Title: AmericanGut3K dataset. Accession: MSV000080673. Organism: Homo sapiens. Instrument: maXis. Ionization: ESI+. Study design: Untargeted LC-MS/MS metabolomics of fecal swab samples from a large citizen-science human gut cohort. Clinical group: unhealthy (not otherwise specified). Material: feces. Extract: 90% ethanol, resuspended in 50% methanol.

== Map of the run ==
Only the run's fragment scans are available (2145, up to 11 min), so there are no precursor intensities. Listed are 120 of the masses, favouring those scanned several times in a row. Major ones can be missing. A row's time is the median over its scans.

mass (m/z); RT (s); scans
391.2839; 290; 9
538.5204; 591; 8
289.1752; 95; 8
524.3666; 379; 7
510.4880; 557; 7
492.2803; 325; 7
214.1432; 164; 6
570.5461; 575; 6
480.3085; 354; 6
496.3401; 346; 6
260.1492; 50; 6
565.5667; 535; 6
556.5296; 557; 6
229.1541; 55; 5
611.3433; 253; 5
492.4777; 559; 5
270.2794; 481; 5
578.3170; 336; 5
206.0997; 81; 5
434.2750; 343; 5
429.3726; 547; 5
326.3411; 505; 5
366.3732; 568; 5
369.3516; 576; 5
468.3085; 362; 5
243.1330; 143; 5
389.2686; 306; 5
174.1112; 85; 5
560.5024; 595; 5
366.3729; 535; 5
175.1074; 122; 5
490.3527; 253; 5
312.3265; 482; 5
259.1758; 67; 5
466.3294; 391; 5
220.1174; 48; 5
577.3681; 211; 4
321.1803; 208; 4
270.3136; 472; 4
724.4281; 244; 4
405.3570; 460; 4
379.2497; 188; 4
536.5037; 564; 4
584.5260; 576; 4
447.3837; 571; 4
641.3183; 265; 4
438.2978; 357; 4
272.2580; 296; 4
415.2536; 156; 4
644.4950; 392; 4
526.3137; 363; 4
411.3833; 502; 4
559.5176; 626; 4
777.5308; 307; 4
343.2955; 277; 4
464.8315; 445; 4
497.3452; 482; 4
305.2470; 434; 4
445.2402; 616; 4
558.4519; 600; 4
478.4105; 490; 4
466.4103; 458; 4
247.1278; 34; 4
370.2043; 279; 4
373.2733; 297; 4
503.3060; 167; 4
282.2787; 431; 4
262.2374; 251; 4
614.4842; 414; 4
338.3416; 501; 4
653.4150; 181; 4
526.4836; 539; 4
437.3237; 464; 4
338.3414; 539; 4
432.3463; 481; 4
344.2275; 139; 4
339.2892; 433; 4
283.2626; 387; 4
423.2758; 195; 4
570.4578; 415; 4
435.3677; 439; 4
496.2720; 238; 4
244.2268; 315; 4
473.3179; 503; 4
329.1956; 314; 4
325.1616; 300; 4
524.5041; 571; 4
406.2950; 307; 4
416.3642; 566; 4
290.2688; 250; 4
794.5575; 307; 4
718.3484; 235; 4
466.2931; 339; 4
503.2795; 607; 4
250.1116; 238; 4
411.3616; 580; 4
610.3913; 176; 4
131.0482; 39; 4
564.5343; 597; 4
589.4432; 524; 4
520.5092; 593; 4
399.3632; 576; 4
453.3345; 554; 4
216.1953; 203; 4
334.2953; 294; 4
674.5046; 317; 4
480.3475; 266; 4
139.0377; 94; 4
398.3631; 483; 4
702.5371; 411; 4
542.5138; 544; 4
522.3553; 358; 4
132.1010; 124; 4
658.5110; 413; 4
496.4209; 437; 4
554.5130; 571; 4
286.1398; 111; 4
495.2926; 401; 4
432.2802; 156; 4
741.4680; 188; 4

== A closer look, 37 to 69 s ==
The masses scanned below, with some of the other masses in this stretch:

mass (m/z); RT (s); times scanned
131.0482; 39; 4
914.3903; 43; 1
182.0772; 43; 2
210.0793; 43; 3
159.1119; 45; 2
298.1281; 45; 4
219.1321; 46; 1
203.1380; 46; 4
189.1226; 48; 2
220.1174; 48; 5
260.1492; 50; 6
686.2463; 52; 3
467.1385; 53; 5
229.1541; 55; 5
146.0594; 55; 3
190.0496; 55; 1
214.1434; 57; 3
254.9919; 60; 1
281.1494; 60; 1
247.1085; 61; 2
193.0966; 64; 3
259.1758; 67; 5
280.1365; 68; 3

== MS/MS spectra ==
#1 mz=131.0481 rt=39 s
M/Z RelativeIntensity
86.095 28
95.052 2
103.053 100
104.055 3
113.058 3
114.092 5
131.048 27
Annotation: Mass differences fit CO to 103.053. By mass alone: 103.053 C8H7+. No confident formula. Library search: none.

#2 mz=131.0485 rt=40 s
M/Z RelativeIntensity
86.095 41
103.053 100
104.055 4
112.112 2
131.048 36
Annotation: Mass differences fit CO to 103.053. By mass alone: 103.053 C8H7+. No confident formula. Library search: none.

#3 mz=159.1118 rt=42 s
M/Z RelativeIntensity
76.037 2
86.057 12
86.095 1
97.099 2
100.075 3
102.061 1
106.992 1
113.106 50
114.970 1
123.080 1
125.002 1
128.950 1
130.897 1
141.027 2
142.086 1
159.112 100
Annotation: Tentative composition C7H15N2O2+. A better scan would help confirm this.
Peak formulas, by exact mass:
  100.075 C5H10NO+ (C2H5NO lost)
  113.106 C6H13N2+ (CH2O2 lost)
  159.112 C7H15N2O2+ (precursor)

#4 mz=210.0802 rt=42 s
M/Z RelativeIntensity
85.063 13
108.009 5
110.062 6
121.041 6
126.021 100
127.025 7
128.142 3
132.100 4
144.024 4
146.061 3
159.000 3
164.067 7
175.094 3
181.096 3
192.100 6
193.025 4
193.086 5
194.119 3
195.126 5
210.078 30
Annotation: No confident formula. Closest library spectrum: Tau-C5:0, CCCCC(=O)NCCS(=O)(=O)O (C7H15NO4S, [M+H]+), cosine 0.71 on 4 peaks; too weak to name it.

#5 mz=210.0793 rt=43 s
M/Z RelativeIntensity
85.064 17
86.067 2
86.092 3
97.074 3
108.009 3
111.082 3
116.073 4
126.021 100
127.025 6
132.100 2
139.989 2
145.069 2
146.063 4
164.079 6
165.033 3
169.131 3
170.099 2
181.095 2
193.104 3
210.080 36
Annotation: Candidate ion formulas, none certain: C7H16NO4S+ 0.16. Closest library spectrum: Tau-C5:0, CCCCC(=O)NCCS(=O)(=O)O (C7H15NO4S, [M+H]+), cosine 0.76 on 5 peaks; too weak to name it.

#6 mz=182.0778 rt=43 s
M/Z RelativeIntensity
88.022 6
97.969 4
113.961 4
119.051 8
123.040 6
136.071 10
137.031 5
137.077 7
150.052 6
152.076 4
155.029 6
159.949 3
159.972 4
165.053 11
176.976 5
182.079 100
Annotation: Tentative composition C7H13NNaO3+. A better scan would help confirm this.

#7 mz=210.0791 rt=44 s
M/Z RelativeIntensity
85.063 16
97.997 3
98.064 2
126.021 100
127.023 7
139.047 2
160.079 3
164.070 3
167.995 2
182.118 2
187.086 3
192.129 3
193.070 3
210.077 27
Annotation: Candidate ion formulas, none certain: C7H16NO4S+ 0.44. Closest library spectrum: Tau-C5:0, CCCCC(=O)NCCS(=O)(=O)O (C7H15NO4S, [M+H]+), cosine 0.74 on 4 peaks; too weak to name it.

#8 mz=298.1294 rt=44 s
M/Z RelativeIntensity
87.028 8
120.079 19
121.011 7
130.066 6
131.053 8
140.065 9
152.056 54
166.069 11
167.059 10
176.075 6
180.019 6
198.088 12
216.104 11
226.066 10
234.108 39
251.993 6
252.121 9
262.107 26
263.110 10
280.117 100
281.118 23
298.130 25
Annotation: Composition C14H20NO6+; not identified further. A better scan would help confirm this.
Peak formulas, by exact mass:
  120.079 C8H10N+
  166.069 C5H12NO5+
  198.088 C10H14O4+•
  252.121 C13H18NO4+ (CH2O2 lost)
  262.107 C14H16NO4+ (2 H2O lost)
  280.117 C14H18NO5+ (H2O lost)
  298.130 C14H20NO6+ (precursor)

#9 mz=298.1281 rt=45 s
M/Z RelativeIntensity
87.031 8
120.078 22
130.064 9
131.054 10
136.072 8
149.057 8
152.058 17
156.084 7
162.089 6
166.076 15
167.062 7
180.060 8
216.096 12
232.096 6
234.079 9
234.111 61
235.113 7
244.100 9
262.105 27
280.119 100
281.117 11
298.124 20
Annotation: Ion C14H20NO6+, likely [M+H]+ of C14H19NO6; structure open.

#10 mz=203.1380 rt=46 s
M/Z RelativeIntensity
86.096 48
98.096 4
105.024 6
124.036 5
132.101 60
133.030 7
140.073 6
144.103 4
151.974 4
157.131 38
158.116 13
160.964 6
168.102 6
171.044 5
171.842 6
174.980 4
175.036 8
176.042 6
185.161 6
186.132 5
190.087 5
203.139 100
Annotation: Tentatively Ala-Ile, CCC(C)C(NC(=O)C(C)N)C(=O)O or a related isomer (C9H18N2O3, [M+H]+).
Peak formulas, by exact mass:
  86.096 C5H12N+
  98.096 C6H12N+
  132.101 C6H14NO2+ (C3H5NO lost)
  157.131 C8H17N2O+ (CH2O2 lost)
  158.116 C8H16NO2+ (CH3NO lost)
  168.102 C9H14NO2+ (H2O + NH3 lost)
  203.139 C9H19N2O3+ (precursor)

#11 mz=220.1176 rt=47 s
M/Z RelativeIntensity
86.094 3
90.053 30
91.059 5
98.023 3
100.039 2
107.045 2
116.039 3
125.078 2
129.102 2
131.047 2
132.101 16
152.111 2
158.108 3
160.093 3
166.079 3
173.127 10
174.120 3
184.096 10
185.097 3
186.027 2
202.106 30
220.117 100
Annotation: Tentatively pantothenic acid, CC(C)(CO)C(O)C(=O)NCCC(=O)O (C9H17NO5, [M+H]+).
Chance of each structure for C9H17NO5 [M+H]+:
  pantothenic acid, CC(C)(CO)C(O)C(=O)NCCC(=O)O: 0.58
  none of these: 0.42
Peak formulas, by exact mass:
  90.053 C3H8NO2+
  98.023 C4H4NO2+
  100.039 C4H6NO2+
  132.101 C6H14NO2+ (C3H4O3 lost)
  184.096 C9H14NO3+ (2 H2O lost)
  202.106 C9H16NO4+ (H2O lost)
  220.117 C9H18NO5+ (precursor)

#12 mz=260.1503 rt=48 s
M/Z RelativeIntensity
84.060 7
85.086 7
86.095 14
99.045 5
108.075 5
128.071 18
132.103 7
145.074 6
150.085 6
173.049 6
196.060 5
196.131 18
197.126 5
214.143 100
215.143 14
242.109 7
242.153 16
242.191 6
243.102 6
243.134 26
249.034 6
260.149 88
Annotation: Ion C12H22NO5+, likely [M+H]+ of C12H21NO5; structure open.
Peak formulas, by exact mass:
  86.095 C5H12N+
  128.071 C6H10NO2+
  196.131 C11H18NO2+ (CH2O2 + H2O lost)
  214.143 C11H20NO3+ (CH2O2 lost)
  260.149 C12H22NO5+ (precursor)

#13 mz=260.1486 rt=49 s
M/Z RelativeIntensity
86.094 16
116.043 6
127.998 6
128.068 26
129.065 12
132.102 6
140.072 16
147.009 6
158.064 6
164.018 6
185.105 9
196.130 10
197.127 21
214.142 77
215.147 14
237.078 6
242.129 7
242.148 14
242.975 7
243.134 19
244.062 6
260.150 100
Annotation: Ion C12H22NO5+, likely [M+H]+ of C12H21NO5; structure open.

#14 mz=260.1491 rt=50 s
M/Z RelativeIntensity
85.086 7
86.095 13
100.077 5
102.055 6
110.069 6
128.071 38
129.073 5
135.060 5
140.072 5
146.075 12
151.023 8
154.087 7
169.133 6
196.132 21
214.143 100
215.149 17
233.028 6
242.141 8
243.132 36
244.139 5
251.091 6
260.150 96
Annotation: Mass differences fit CH2O2 to 214.143, CH2O2 + H2O to 196.132. By mass alone: 169.133 C9H17N2O+, 128.071 C6H10NO2+, 102.055 C4H8NO2+, 86.095 C5H12N+. No confident formula. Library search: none.

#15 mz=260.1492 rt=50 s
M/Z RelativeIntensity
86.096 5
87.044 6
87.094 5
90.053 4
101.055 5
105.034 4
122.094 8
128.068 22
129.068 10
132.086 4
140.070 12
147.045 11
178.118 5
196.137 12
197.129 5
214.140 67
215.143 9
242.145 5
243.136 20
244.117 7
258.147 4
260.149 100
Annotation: Ion C12H22NO5+, likely [M+H]+ of C12H21NO5; structure open.

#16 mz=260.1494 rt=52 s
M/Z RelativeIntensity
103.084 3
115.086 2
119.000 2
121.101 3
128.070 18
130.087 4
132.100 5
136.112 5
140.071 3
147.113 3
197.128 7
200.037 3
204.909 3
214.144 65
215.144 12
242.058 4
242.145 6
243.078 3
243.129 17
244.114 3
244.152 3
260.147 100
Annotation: Ion C12H22NO5+, likely [M+H]+ of C12H21NO5; structure open.

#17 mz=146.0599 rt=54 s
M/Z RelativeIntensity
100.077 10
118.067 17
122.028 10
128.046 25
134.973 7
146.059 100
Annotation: Composition C9H8NO+; not identified further.

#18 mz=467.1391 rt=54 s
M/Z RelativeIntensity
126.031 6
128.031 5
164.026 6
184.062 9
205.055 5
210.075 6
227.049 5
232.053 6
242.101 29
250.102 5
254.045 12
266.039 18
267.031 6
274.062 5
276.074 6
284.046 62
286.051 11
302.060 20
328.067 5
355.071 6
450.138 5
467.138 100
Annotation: Candidate ion formulas, none certain: C23H23N4O5S+ 0.11. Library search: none.

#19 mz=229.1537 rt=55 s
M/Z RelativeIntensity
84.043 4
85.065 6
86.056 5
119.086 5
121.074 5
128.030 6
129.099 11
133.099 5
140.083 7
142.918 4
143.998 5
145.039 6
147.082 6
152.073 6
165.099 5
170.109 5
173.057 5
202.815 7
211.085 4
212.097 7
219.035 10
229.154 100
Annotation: Tentative composition C11H21N2O3+. A better scan would help confirm this.

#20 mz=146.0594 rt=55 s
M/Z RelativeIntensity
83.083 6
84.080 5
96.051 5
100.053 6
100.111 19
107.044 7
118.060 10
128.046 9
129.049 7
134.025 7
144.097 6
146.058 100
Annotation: Composition C9H8NO+; not identified further. A better scan would help confirm this.

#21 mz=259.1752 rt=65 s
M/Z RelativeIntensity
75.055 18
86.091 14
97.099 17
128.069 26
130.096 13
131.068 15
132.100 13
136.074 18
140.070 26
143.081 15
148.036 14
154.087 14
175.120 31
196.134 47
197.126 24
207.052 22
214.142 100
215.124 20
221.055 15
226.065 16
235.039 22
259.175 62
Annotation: By mass alone: 130.096 C5H12N3O+, 75.055 C2H7N2O+. No confident formula. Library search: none.

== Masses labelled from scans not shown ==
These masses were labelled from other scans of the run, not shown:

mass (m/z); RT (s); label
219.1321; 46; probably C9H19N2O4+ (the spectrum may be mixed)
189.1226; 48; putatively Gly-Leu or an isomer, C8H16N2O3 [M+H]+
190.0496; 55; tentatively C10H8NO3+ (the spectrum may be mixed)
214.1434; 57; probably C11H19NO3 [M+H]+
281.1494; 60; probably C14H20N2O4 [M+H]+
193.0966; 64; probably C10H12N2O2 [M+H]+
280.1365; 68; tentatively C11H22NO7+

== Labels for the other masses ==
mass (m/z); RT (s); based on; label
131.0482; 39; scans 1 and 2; no label
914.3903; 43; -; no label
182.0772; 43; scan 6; tentatively C7H13NNaO3+
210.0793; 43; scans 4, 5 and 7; no label
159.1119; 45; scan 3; tentatively C7H15N2O2+
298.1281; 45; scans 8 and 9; probably C14H19NO6 [M+H]+
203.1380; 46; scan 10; tentatively Ala-Ile or an isomer, C9H18N2O3 [M+H]+
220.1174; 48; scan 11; tentatively pantothenic acid, C9H17NO5 [M+H]+
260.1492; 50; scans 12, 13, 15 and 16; probably C12H21NO5 [M+H]+
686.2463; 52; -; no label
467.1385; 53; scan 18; no label
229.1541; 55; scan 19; tentatively C11H21N2O3+
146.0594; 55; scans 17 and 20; probably C9H8NO+
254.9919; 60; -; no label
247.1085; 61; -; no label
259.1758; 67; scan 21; no label